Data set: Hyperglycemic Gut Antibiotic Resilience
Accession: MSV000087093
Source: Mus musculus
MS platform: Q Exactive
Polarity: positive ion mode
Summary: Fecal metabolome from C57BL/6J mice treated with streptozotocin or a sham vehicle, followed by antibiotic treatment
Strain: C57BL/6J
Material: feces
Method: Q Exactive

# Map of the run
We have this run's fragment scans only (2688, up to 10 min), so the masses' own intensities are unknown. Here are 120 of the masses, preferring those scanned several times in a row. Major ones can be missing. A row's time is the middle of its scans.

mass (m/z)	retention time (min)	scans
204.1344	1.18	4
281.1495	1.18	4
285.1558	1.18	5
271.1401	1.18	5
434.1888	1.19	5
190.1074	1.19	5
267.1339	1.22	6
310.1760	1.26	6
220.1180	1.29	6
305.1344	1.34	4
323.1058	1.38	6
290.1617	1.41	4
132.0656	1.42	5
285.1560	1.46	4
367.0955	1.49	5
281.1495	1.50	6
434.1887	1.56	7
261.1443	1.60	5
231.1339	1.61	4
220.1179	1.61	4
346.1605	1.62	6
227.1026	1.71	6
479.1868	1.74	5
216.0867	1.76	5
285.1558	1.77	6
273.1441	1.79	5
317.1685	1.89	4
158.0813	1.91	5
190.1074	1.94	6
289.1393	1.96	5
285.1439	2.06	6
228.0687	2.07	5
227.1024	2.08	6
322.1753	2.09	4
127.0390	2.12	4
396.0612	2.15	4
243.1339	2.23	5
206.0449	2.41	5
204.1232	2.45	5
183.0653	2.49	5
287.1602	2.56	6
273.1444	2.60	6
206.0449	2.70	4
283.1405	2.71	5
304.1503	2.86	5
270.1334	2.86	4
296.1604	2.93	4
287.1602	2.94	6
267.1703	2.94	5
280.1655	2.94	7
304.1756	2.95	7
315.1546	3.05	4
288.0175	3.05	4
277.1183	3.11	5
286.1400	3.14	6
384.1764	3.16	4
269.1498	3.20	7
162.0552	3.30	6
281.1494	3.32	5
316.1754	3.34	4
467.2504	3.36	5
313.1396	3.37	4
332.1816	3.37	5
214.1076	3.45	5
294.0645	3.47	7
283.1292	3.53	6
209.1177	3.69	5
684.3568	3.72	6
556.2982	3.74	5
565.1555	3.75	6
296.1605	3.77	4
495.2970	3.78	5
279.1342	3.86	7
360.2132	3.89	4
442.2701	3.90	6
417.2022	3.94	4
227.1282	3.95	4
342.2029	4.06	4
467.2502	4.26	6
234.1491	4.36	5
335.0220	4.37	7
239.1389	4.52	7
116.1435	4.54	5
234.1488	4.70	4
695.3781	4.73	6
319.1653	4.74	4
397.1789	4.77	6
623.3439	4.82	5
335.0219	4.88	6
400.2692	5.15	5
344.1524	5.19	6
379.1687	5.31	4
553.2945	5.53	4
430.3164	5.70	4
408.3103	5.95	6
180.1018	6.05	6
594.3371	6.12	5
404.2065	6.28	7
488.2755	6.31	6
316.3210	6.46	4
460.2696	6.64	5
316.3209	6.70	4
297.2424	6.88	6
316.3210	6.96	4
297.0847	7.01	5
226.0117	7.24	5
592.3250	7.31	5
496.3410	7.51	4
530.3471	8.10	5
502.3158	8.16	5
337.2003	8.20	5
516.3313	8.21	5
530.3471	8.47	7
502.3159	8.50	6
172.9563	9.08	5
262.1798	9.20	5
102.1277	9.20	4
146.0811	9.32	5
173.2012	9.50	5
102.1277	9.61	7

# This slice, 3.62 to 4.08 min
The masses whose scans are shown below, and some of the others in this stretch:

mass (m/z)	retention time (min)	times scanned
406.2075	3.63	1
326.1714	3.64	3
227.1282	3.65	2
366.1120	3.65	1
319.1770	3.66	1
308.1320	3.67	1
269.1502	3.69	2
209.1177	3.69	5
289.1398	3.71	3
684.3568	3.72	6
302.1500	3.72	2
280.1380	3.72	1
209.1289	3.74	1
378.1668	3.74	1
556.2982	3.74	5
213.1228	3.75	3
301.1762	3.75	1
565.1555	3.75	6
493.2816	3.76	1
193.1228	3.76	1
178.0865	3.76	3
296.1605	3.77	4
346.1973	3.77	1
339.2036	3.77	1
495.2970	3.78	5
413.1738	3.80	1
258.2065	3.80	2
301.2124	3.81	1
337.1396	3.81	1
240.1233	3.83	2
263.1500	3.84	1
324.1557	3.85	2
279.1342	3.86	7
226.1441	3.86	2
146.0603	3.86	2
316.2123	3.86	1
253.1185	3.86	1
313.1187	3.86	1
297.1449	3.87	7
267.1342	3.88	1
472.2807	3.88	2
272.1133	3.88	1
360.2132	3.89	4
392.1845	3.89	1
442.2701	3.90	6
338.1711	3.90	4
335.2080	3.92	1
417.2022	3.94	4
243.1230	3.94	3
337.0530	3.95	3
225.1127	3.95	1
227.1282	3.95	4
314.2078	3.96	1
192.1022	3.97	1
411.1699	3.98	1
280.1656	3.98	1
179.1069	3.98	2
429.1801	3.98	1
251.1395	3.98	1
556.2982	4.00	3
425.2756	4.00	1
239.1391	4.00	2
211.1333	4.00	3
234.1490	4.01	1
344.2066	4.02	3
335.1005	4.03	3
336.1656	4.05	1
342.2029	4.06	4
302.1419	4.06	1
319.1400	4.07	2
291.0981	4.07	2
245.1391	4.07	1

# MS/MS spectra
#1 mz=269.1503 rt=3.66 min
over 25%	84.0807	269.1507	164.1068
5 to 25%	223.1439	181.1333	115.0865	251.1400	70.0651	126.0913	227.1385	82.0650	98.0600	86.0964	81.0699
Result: C13H21N2O4+; most likely C13H20N2O4 as [M+H]+. No structure assigned.
Peak formulas, by exact mass: m/z 70.0651 C4H8N+; m/z 81.0699 C6H9+; m/z 82.0650 C5H8N+; m/z 84.0807 C5H10N+; m/z 86.0964 C5H12N+; m/z 98.0600 C5H8NO+; m/z 115.0865 C5H11N2O+; m/z 126.0913 C7H12NO+; m/z 164.1068 C10H14NO+; m/z 181.1333 C10H17N2O+ (loss of C3H4O3); m/z 223.1439 C12H19N2O2+ (loss of CH2O2); m/z 227.1385 C11H19N2O3+ (loss of C2H2O); m/z 251.1400 C13H19N2O3+ (loss of H2O); m/z 269.1507 C13H21N2O4+ precursor
Ranked candidates for C13H20N2O4 [M+H]+: C#CCCC(=O)NCCCCC(NC(C)=O)C(=O)O (in silico): 11%; CC(=O)NC(CCCCNCc1ccco1)C(=O)O: 7%; other: 82%

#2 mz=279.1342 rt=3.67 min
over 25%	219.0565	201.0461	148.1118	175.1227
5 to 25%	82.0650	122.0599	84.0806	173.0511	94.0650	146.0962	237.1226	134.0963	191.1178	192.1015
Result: Tentative composition C14H19N2O4+. A better scan would help confirm this.

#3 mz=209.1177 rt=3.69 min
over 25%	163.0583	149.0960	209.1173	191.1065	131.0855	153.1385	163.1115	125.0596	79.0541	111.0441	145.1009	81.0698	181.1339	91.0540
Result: Precursor loses H2O to 191.1065, CH2O2 to 163.1115, C2H4O2 to 149.0960, CH2O2 + H2O to 145.1009. Small ions: 163.1115 C11H15O+, 149.0960 C10H13O+, 145.1009 C11H13+, 131.0855 C10H11+, 125.0596 C7H9O2+, 111.0441 C6H7O2+, 91.0540 C7H7+, 81.0698 C6H9+, 79.0541 C6H7+. Commonly read as 91.0540 (benzyl or tropylium), though other structures fit. No confident formula. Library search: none.

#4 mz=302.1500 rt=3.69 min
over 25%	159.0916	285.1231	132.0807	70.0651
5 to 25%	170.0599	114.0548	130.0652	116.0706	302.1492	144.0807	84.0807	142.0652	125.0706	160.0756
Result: C16H19N3O3, [M+H]+: trp-pro or an isomer (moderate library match). NC(Cc1c[nH]c2ccccc12)C(=O)N1CCCC1C(=O)O.
Peak formulas, by exact mass: m/z 132.0807 C9H10N+; m/z 144.0807 C10H10N+; m/z 159.0916 C10H11N2+; m/z 170.0599 C11H8NO+; m/z 285.1231 C16H17N2O3+ (loss of NH3); m/z 302.1492 C16H20N3O3+ precursor

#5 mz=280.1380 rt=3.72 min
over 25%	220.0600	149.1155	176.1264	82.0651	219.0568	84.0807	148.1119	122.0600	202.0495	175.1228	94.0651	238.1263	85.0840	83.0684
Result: Precursor loses C2H2O to 238.1263. Small ions: 148.1119 C10H14N+, 122.0600 C7H8NO+, 94.0651 C6H8N+, 84.0807 C5H10N+, 82.0651 C5H8N+. Commonly read as 84.0807 (lysine or pipecolate immonium), though other structures fit. No confident formula. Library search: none.

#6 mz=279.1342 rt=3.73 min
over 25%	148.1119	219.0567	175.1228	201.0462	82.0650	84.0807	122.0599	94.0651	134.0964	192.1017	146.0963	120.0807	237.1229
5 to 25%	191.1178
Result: Tentative composition C14H19N2O4+. Another ion of the same compound would help confirm this.
Peak formulas, by exact mass: m/z 82.0650 C5H8N+; m/z 84.0807 C5H10N+; m/z 94.0651 C6H8N+; m/z 120.0807 C8H10N+; m/z 122.0599 C7H8NO+; m/z 134.0964 C9H12N+; m/z 146.0963 C10H12N+; m/z 148.1119 C10H14N+; m/z 175.1228 C11H15N2+; m/z 191.1178 C11H15N2O+ (loss of C3H4O3); m/z 192.1017 C11H14NO2+ (loss of C3H5NO2); m/z 237.1229 C12H17N2O3+ (loss of C2H2O)

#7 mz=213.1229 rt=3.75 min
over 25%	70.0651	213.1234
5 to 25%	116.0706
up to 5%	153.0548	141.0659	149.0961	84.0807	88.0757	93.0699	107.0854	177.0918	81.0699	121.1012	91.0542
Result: [M+H]+ of C10H16N2O3; a weak lead is Pro-Pro, O=C(O)C1CCCN1C(=O)C1CCCN1 or something close to it. Class: Carboxylic acids and derivatives.
Peak formulas, by exact mass: m/z 70.0651 C4H8N+; m/z 116.0706 C5H10NO2+ (loss of C5H7NO); m/z 213.1234 C10H17N2O3+ precursor

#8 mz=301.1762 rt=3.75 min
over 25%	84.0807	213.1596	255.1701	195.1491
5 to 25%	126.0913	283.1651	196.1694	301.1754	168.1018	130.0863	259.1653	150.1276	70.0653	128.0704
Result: C14H25N2O5+; most likely C14H24N2O5 as [M+H]+. No structure assigned.
Peak formulas, by exact mass: m/z 70.0653 C4H8N+; m/z 84.0807 C5H10N+; m/z 126.0913 C7H12NO+; m/z 128.0704 C6H10NO2+; m/z 130.0863 C6H12NO2+; m/z 150.1276 C10H16N+; m/z 168.1018 C9H14NO2+; m/z 195.1491 C11H19N2O+; m/z 196.1694 C12H22NO+; m/z 213.1596 C11H21N2O2+ (loss of C3H4O3); m/z 255.1701 C13H23N2O3+ (loss of CH2O2); m/z 259.1653 C12H23N2O4+ (loss of C2H2O); m/z 283.1651 C14H23N2O4+ (loss of H2O); m/z 301.1754 C14H25N2O5+ precursor
Ranked candidates for C14H24N2O5 [M+H]+: CC(=O)NC(CCCCNC1(C(=O)O)CCCC1)C(=O)O (in silico): 13%; CC(=O)CCCC(=O)NCCCCC(NC(C)=O)C(=O)O (in silico): 7%; other: 80%

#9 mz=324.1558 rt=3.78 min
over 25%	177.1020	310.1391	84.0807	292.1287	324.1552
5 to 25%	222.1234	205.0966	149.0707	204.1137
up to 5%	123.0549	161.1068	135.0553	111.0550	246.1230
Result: Tentative composition C15H22N3O5+.
Peak formulas, by exact mass: m/z 84.0807 C5H10N+; m/z 123.0549 C6H7N2O+; m/z 149.0707 C8H9N2O+; m/z 177.1020 C10H13N2O+; m/z 204.1137 C11H14N3O+; m/z 205.0966 C11H13N2O2+; m/z 222.1234 C11H16N3O2+; m/z 292.1287 C14H18N3O4+ (loss of CH4O); m/z 310.1391 C14H20N3O5+ (loss of CH2); m/z 324.1552 C15H22N3O5+ precursor

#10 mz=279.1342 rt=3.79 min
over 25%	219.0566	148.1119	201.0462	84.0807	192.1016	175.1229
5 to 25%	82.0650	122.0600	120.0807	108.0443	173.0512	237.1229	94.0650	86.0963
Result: Tentative composition C14H19N2O4+. Another ion of the same compound would help confirm this.
Peak formulas, by exact mass: m/z 82.0650 C5H8N+; m/z 84.0807 C5H10N+; m/z 86.0963 C5H12N+; m/z 94.0650 C6H8N+; m/z 108.0443 C6H6NO+; m/z 120.0807 C8H10N+; m/z 122.0600 C7H8NO+; m/z 148.1119 C10H14N+; m/z 175.1229 C11H15N2+; m/z 192.1016 C11H14NO2+ (loss of C3H5NO2); m/z 237.1229 C12H17N2O3+ (loss of C2H2O)

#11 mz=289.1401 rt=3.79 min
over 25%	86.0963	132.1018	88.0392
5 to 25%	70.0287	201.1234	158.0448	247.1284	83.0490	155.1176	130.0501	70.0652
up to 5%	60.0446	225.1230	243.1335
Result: C12H21N2O6+; most likely C12H20N2O6 as [M+H]+. No structure assigned. Class: Carboxylic acids and derivatives.
Peak formulas, by exact mass: m/z 60.0446 C2H6NO+; m/z 70.0287 C3H4NO+; m/z 70.0652 C4H8N+; m/z 83.0490 C5H7O+; m/z 86.0963 C5H12N+; m/z 88.0392 C3H6NO2+; m/z 130.0501 C5H8NO3+; m/z 132.1018 C6H14NO2+; m/z 155.1176 C8H15N2O+; m/z 158.0448 C6H8NO4+; m/z 201.1234 C9H17N2O3+ (loss of C3H4O3); m/z 225.1230 C11H17N2O3+ (loss of CH2O2 + H2O); m/z 247.1284 C10H19N2O5+ (loss of C2H2O)

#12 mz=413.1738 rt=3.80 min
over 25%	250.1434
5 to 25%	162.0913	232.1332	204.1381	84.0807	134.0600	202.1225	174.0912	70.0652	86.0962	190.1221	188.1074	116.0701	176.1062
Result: Ranked ion formulas (unconfirmed): C19H29N2O6S+, score 0.60; C22H26ClN4O2+, score 0.14. The first would be C19H28N2O6S as [M+H]+. Assuming C19H29N2O6S+: assigned product ions: 250.1434 C14H20NO3+, 232.1332 C14H18NO2+, 204.1381 C13H18NO+, 202.1225 C13H16NO+, 190.1221 C12H16NO+, 188.1074 C12H14NO+, 176.1062 C11H14NO+, 174.0912 C11H12NO+, 162.0913 C10H12NO+, 134.0600 C8H8NO+, 116.0701 C5H10NO2+, 86.0962 C5H12N+, 84.0807 C5H10N+, 70.0652 C4H8N+. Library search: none.

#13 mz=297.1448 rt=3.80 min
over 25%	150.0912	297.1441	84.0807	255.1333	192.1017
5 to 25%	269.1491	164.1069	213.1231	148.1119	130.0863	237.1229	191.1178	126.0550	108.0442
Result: C14H21N2O5+; most likely C14H20N2O5 as [M+H]+. No structure assigned.
Peak formulas, by exact mass: m/z 84.0807 C5H10N+; m/z 108.0442 C6H6NO+; m/z 126.0550 C6H8NO2+; m/z 130.0863 C6H12NO2+; m/z 148.1119 C10H14N+; m/z 150.0912 C9H12NO+; m/z 164.1069 C10H14NO+; m/z 191.1178 C11H15N2O+; m/z 192.1017 C11H14NO2+; m/z 213.1231 C10H17N2O3+ (loss of C4H4O2); m/z 237.1229 C12H17N2O3+ (loss of C2H4O2); m/z 255.1333 C12H19N2O4+ (loss of C2H2O); m/z 269.1491 C13H21N2O4+ (loss of CO); m/z 297.1441 C14H21N2O5+ precursor

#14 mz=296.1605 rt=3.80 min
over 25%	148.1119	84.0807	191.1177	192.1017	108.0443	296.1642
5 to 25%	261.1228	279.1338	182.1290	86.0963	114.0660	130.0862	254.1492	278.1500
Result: Ion formula C14H22N3O4+; adduct and structure open. Class: Carboxylic acids and derivatives.
Peak formulas, by exact mass: m/z 84.0807 C5H10N+; m/z 86.0963 C5H12N+; m/z 108.0443 C6H6NO+; m/z 114.0660 C4H8N3O+; m/z 130.0862 C6H12NO2+; m/z 148.1119 C10H14N+; m/z 182.1290 C9H16N3O+; m/z 191.1177 C11H15N2O+; m/z 192.1017 C11H14NO2+; m/z 254.1492 C12H20N3O3+ (loss of C2H2O); m/z 261.1228 C14H17N2O3+ (loss of H2O + NH3); m/z 278.1500 C14H20N3O3+ (loss of H2O); m/z 279.1338 C14H19N2O4+ (loss of NH3)

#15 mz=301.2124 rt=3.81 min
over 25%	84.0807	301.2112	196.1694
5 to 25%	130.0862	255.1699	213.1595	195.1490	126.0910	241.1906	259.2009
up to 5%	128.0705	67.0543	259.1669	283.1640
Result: C15H29N2O4+; most likely C15H28N2O4 as [M+H]+. No structure assigned.
Peak formulas, by exact mass: m/z 67.0543 C5H7+; m/z 84.0807 C5H10N+; m/z 126.0910 C7H12NO+; m/z 128.0705 C6H10NO2+; m/z 130.0862 C6H12NO2+; m/z 195.1490 C11H19N2O+; m/z 196.1694 C12H22NO+; m/z 213.1595 C11H21N2O2+ (loss of C4H8O2); m/z 241.1906 C13H25N2O2+ (loss of C2H4O2); m/z 255.1699 C13H23N2O3+ (loss of C2H6O); m/z 259.2009 C13H27N2O3+ (loss of C2H2O); m/z 301.2112 C15H29N2O4+ precursor
Ranked candidates for C15H28N2O4 [M+H]+: CCCCCCC(=O)NCCCCC(NC(C)=O)C(=O)O (in silico): 18%; CCCCCCC(=O)NC(CCCCNC(C)=O)C(=O)O (in silico): 4%; other: 78%

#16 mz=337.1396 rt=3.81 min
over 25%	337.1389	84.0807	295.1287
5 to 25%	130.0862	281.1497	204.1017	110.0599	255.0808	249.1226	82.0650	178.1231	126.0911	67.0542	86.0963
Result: Ion formula C16H21N2O6+; adduct and structure open.
Peak formulas, by exact mass: m/z 67.0542 C5H7+; m/z 82.0650 C5H8N+; m/z 84.0807 C5H10N+; m/z 86.0963 C5H12N+; m/z 110.0599 C6H8NO+; m/z 126.0911 C7H12NO+; m/z 130.0862 C6H12NO2+; m/z 178.1231 C11H16NO+; m/z 204.1017 C12H14NO2+; m/z 249.1226 C13H17N2O3+ (loss of C3H4O3); m/z 281.1497 C14H21N2O4+ (loss of C2O2); m/z 295.1287 C14H19N2O5+ (loss of C2H2O); m/z 337.1389 C16H21N2O6+ precursor

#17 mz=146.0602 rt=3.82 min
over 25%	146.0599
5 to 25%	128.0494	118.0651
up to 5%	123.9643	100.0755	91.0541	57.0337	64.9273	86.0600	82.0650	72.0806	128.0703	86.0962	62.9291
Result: Ion formula C9H8NO+; adduct and structure open.
Peak formulas, by exact mass: m/z 57.0337 C3H5O+ (loss of C6H3N); m/z 91.0541 C7H7+ (loss of C2HNO); m/z 118.0651 C8H8N+ (loss of CO); m/z 128.0494 C9H6N+ (loss of H2O); m/z 146.0599 C9H8NO+ precursor

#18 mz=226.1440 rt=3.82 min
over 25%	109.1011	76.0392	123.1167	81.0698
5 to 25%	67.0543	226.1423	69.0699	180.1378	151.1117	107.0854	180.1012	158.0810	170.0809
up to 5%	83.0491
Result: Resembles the [M+H-H2O]+ spectrum of 3-hydroxy-4-decenoic acid (CCCCCC=CC(O)CC(=O)O, m/z 169.1223); the precursor differs by +C2H3NO. That gives C12H20NO3+. The formula is firmer than the structure.
Peak formulas, by exact mass: m/z 67.0543 C5H7+; m/z 69.0699 C5H9+; m/z 81.0698 C6H9+; m/z 83.0491 C5H7O+; m/z 107.0854 C8H11+; m/z 109.1011 C8H13+; m/z 123.1167 C9H15+; m/z 151.1117 C10H15O+ (loss of C2H5NO2); m/z 158.0810 C7H12NO3+ (loss of C5H8); m/z 170.0809 C8H12NO3+ (loss of C4H8); m/z 180.1012 C10H14NO2+ (loss of C2H6O); m/z 180.1378 C11H18NO+ (loss of CH2O2); m/z 226.1423 C12H20NO3+ precursor

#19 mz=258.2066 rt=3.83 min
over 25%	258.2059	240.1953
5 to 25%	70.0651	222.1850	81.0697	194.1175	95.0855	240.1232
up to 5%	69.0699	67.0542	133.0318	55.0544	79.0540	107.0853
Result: C14H28NO3+; most likely C14H27NO3 as [M+H]+. No structure assigned.
Peak formulas, by exact mass: m/z 55.0544 C4H7+; m/z 67.0542 C5H7+; m/z 69.0699 C5H9+; m/z 70.0651 C4H8N+; m/z 79.0540 C6H7+; m/z 81.0697 C6H9+; m/z 95.0855 C7H11+; m/z 107.0853 C8H11+; m/z 222.1850 C14H24NO+ (loss of 2 H2O); m/z 240.1953 C14H26NO2+ (loss of H2O); m/z 258.2059 C14H28NO3+ precursor
Ranked candidates for C14H27NO3 [M+H]+: CC1NC(CCCCCCCC(=O)O)CCC1O: 46%; other: 54%

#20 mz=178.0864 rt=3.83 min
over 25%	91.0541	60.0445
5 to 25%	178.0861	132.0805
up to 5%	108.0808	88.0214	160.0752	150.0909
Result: Ion formula C10H12NO2+; adduct and structure open.
Peak formulas, by exact mass: m/z 60.0445 C2H6NO+; m/z 91.0541 C7H7+ (loss of C3H5NO2); m/z 132.0805 C9H10N+ (loss of CH2O2); m/z 178.0861 C10H12NO2+ precursor

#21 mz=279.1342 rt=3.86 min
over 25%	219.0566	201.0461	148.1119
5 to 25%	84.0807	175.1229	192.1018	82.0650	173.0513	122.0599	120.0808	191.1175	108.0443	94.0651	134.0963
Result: Tentative composition C14H19N2O4+. Another ion of the same compound would help confirm this.

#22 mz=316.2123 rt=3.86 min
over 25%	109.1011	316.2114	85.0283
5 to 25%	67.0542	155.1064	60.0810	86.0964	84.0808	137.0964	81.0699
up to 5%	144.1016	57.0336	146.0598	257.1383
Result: Ion formula C16H30NO5+; adduct and structure open. Class: Fatty Acyls.
Peak formulas, by exact mass: m/z 60.0810 C3H10N+; m/z 67.0542 C5H7+; m/z 81.0699 C6H9+; m/z 84.0808 C5H10N+; m/z 85.0283 C4H5O2+; m/z 86.0964 C5H12N+; m/z 109.1011 C8H13+; m/z 137.0964 C9H13O+; m/z 144.1016 C7H14NO2+; m/z 155.1064 C9H15O2+; m/z 316.2114 C16H30NO5+ precursor

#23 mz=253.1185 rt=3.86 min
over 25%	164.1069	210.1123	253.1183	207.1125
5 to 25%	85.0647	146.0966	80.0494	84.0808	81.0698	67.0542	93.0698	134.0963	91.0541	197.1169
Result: Ion formula C12H17N2O4+; adduct and structure open.
Peak formulas, by exact mass: m/z 67.0542 C5H7+; m/z 80.0494 C5H6N+; m/z 81.0698 C6H9+; m/z 84.0808 C5H10N+; m/z 85.0647 C5H9O+; m/z 91.0541 C7H7+; m/z 93.0698 C7H9+; m/z 134.0963 C9H12N+; m/z 146.0966 C10H12N+; m/z 164.1069 C10H14NO+ (loss of C2H3NO3); m/z 197.1169 C11H17O3+ (loss of CN2O); m/z 207.1125 C11H15N2O2+ (loss of CH2O2); m/z 210.1123 C11H16NO3+ (loss of HNCO); m/z 253.1183 C12H17N2O4+ precursor
Ranked candidates for C12H16N2O4 [M+H]+: Epoxy-hexobarbital, CN1C(=O)NC(=O)C(C)(C23CCCCC2O3)C1=O: 8%; CN1C(=O)NC(=O)C(C)(C2=CC(O)CCC2)C1=O: 4%; other: 88%

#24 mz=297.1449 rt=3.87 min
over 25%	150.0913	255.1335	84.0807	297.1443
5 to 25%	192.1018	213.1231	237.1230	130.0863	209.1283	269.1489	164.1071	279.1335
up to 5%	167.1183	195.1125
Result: C14H21N2O5+; most likely C14H20N2O5 as [M+H]+. No structure assigned.
Peak formulas, by exact mass: m/z 84.0807 C5H10N+; m/z 130.0863 C6H12NO2+; m/z 150.0913 C9H12NO+; m/z 164.1071 C10H14NO+; m/z 167.1183 C9H15N2O+; m/z 192.1018 C11H14NO2+; m/z 195.1125 C10H15N2O2+; m/z 209.1283 C11H17N2O2+ (loss of C3H4O3); m/z 213.1231 C10H17N2O3+ (loss of C4H4O2); m/z 237.1230 C12H17N2O3+ (loss of C2H4O2); m/z 255.1335 C12H19N2O4+ (loss of C2H2O); m/z 269.1489 C13H21N2O4+ (loss of CO); m/z 279.1335 C14H19N2O4+ (loss of H2O); m/z 297.1443 C14H21N2O5+ precursor

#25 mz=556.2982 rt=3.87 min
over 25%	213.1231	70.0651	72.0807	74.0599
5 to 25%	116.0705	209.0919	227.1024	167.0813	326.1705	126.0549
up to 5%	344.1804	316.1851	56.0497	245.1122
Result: C25H42N5O9+; most likely C25H41N5O9 as [M+H]+. No structure assigned.
Peak formulas, by exact mass: m/z 70.0651 C4H8N+; m/z 72.0807 C4H10N+; m/z 74.0599 C3H8NO+; m/z 116.0705 C5H10NO2+; m/z 126.0549 C6H8NO2+; m/z 167.0813 C8H11N2O2+; m/z 209.0919 C10H13N2O3+; m/z 213.1231 C10H17N2O3+; m/z 227.1024 C10H15N2O4+; m/z 326.1705 C15H24N3O5+; m/z 344.1804 C15H26N3O6+
Ranked candidates for C25H41N5O9 [M+H]+: CC(=O)NC(C(=O)NC(C(=O)NC(C(=O)N1CCCC1C(=O)N1CCCC1C(=O)O)C(C)C)C(C)O)C(C)O (in silico): 20%; other: 80%

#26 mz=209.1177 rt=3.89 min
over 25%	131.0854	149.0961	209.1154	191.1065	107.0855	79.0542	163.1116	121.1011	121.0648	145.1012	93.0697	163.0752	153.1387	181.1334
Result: Precursor loses H2O to 191.1065, CH2O2 to 163.1116, C2H4O2 to 149.0961, CH2O2 + H2O to 145.1012. Small ions: 163.1116 C11H15O+, 149.0961 C10H13O+, 145.1012 C11H13+, 131.0854 C10H11+, 121.1011 C9H13+, 121.0648 C8H9O+, 107.0855 C8H11+, 93.0697 C7H9+, 79.0542 C6H7+. No confident formula. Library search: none.

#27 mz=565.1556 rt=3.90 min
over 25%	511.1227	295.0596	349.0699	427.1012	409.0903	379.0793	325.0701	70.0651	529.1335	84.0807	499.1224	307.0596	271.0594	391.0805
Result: Precursor loses 2 H2O to 529.1335, 3 H2O to 511.1227. Small ions: 84.0807 C5H10N+, 70.0651 C4H8N+. Commonly read as 84.0807 (lysine or pipecolate immonium), 70.0651 (proline immonium), though other structures fit. No confident formula. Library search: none.

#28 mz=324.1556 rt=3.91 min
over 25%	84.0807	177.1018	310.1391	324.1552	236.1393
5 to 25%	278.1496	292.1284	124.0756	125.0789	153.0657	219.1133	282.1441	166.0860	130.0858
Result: Ion formula C15H22N3O5+; adduct and structure open.
Peak formulas, by exact mass: m/z 84.0807 C5H10N+; m/z 124.0756 C7H10NO+; m/z 130.0858 C6H12NO2+; m/z 153.0657 C7H9N2O2+; m/z 166.0860 C9H12NO2+; m/z 177.1018 C10H13N2O+; m/z 219.1133 C12H15N2O2+; m/z 236.1393 C12H18N3O2+ (loss of C3H4O3); m/z 278.1496 C14H20N3O3+ (loss of CH2O2); m/z 282.1441 C13H20N3O4+ (loss of C2H2O); m/z 292.1284 C14H18N3O4+ (loss of CH4O); m/z 310.1391 C14H20N3O5+ (loss of CH2); m/z 324.1552 C15H22N3O5+ precursor

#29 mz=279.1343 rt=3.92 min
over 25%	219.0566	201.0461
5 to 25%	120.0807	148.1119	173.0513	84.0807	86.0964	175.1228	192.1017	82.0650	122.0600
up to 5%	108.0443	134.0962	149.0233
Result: Tentative composition C14H19N2O4+. Another ion of the same compound would help confirm this.

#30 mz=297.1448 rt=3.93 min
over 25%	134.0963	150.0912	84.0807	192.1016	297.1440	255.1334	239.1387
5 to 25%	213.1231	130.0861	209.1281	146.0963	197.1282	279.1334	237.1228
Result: Ion formula C14H21N2O5+; adduct and structure open.
Peak formulas, by exact mass: m/z 84.0807 C5H10N+; m/z 130.0861 C6H12NO2+; m/z 134.0963 C9H12N+; m/z 146.0963 C10H12N+; m/z 150.0912 C9H12NO+; m/z 192.1016 C11H14NO2+; m/z 197.1282 C10H17N2O2+; m/z 209.1281 C11H17N2O2+ (loss of C3H4O3); m/z 213.1231 C10H17N2O3+ (loss of C4H4O2); m/z 237.1228 C12H17N2O3+ (loss of C2H4O2); m/z 239.1387 C12H19N2O3+ (loss of C2H2O2); m/z 255.1334 C12H19N2O4+ (loss of C2H2O); m/z 279.1334 C14H19N2O4+ (loss of H2O); m/z 297.1440 C14H21N2O5+ precursor

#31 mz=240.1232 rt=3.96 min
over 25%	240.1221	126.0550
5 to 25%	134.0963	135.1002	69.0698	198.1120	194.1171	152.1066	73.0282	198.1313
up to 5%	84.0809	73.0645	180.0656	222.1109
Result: C12H18NO4+; most likely C12H17NO4 as [M+H]+. No structure assigned.
Peak formulas, by exact mass: m/z 69.0698 C5H9+; m/z 73.0282 C3H5O2+; m/z 73.0645 C4H9O+; m/z 84.0809 C5H10N+; m/z 126.0550 C6H8NO2+; m/z 134.0963 C9H12N+; m/z 152.1066 C9H14NO+ (loss of C3H4O3); m/z 180.0656 C9H10NO3+ (loss of C3H8O); m/z 194.1171 C11H16NO2+ (loss of CH2O2); m/z 198.1120 C10H16NO3+ (loss of C2H2O); m/z 240.1221 C12H18NO4+ precursor
Ranked candidates for C12H17NO4 [M+H]+: Cc1cc(O)cc(=O)n1C(CC(C)C)C(=O)O: 7%; 6-(4-hydroxy-2-methyl-6-oxo-1-pyridinyl)hexanoic acid, Cc1cc(O)cc(=O)n1CCCCCC(=O)O: 4%; other: 89%

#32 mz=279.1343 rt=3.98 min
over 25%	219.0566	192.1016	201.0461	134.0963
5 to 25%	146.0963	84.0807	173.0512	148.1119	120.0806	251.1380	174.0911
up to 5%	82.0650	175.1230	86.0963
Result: Ion formula C14H19N2O4+; adduct and structure open. Another ion of the same compound would help confirm this.

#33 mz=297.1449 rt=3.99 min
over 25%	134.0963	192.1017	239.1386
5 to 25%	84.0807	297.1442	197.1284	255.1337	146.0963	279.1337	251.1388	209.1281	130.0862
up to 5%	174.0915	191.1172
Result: Ion formula C14H21N2O5+; adduct and structure open.
Peak formulas, by exact mass: m/z 84.0807 C5H10N+; m/z 130.0862 C6H12NO2+; m/z 134.0963 C9H12N+; m/z 146.0963 C10H12N+; m/z 174.0915 C11H12NO+; m/z 192.1017 C11H14NO2+; m/z 197.1284 C10H17N2O2+; m/z 209.1281 C11H17N2O2+ (loss of C3H4O3); m/z 239.1386 C12H19N2O3+ (loss of C2H2O2); m/z 251.1388 C13H19N2O3+ (loss of CH2O2); m/z 255.1337 C12H19N2O4+ (loss of C2H2O); m/z 279.1337 C14H19N2O4+ (loss of H2O); m/z 297.1442 C14H21N2O5+ precursor

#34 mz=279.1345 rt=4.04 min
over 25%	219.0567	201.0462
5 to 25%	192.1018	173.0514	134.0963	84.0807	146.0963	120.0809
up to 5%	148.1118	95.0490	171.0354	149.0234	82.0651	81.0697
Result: Tentative composition C14H19N2O4+. Another ion of the same compound would help confirm this.

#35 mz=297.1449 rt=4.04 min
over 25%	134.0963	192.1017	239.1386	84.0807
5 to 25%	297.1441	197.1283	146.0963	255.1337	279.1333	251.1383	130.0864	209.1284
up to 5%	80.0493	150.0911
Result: Ion formula C14H21N2O5+; adduct and structure open. Class: Carboxylic acids and derivatives.
Peak formulas, by exact mass: m/z 80.0493 C5H6N+; m/z 84.0807 C5H10N+; m/z 130.0864 C6H12NO2+; m/z 134.0963 C9H12N+; m/z 146.0963 C10H12N+; m/z 150.0911 C9H12NO+; m/z 192.1017 C11H14NO2+; m/z 197.1283 C10H17N2O2+; m/z 209.1284 C11H17N2O2+ (loss of C3H4O3); m/z 239.1386 C12H19N2O3+ (loss of C2H2O2); m/z 251.1383 C13H19N2O3+ (loss of CH2O2); m/z 255.1337 C12H19N2O4+ (loss of C2H2O); m/z 279.1333 C14H19N2O4+ (loss of H2O); m/z 297.1441 C14H21N2O5+ precursor

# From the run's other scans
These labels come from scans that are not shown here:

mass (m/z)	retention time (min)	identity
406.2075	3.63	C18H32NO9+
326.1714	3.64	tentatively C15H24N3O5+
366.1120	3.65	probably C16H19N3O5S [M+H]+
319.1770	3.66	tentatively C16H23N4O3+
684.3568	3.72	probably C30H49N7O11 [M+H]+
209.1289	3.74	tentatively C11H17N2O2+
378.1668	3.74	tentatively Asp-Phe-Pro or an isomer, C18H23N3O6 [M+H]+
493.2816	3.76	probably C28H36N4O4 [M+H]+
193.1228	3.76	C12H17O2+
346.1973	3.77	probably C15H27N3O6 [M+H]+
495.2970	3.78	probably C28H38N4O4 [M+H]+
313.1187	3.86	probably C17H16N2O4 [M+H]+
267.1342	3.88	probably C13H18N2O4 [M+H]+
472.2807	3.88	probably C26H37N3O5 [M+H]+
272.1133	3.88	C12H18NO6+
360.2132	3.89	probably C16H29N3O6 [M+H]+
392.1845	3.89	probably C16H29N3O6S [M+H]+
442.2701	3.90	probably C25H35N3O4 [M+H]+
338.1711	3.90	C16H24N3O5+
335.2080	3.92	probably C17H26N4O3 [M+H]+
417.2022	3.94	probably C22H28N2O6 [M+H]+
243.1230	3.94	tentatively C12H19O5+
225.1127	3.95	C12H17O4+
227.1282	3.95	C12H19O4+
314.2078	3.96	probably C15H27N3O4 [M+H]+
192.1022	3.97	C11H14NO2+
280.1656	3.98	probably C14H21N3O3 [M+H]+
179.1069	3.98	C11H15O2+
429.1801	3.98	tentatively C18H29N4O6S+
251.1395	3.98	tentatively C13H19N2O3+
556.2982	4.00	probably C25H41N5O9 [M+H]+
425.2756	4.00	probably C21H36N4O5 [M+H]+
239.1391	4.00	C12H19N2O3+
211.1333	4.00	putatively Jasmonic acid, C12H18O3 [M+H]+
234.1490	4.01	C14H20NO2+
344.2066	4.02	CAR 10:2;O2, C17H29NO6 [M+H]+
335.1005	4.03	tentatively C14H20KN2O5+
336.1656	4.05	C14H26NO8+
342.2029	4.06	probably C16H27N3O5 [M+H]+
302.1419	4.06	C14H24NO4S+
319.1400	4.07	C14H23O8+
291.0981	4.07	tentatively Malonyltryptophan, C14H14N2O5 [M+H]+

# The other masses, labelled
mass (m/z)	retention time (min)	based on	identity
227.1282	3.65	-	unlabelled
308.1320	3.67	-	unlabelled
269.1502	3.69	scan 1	probably C13H20N2O4 [M+H]+
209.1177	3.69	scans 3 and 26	unlabelled
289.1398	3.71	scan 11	probably C12H20N2O6 [M+H]+
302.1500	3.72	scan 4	tentatively trp-pro or an isomer, C16H19N3O3 [M+H]+
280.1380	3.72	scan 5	unlabelled
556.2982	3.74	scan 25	probably C25H41N5O9 [M+H]+
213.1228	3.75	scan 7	tentatively Pro-Pro or an isomer, C10H16N2O3 [M+H]+
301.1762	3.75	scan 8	probably C14H24N2O5 [M+H]+
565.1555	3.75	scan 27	unlabelled
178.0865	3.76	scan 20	C10H12NO2+
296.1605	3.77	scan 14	C14H22N3O4+
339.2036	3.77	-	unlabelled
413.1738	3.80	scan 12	unlabelled
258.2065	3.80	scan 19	probably C14H27NO3 [M+H]+
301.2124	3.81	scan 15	probably C15H28N2O4 [M+H]+
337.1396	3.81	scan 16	C16H21N2O6+
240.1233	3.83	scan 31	probably C12H17NO4 [M+H]+
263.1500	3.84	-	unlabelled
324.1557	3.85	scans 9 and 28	tentatively C15H22N3O5+
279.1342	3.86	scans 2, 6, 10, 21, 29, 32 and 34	tentatively C14H19N2O4+
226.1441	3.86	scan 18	C12H20NO3+
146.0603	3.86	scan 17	C9H8NO+
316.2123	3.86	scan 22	C16H30NO5+
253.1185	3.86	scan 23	C12H17N2O4+
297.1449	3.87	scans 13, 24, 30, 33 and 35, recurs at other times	probably C14H20N2O5 [M+H]+ (perhaps background, or a peak's tail)
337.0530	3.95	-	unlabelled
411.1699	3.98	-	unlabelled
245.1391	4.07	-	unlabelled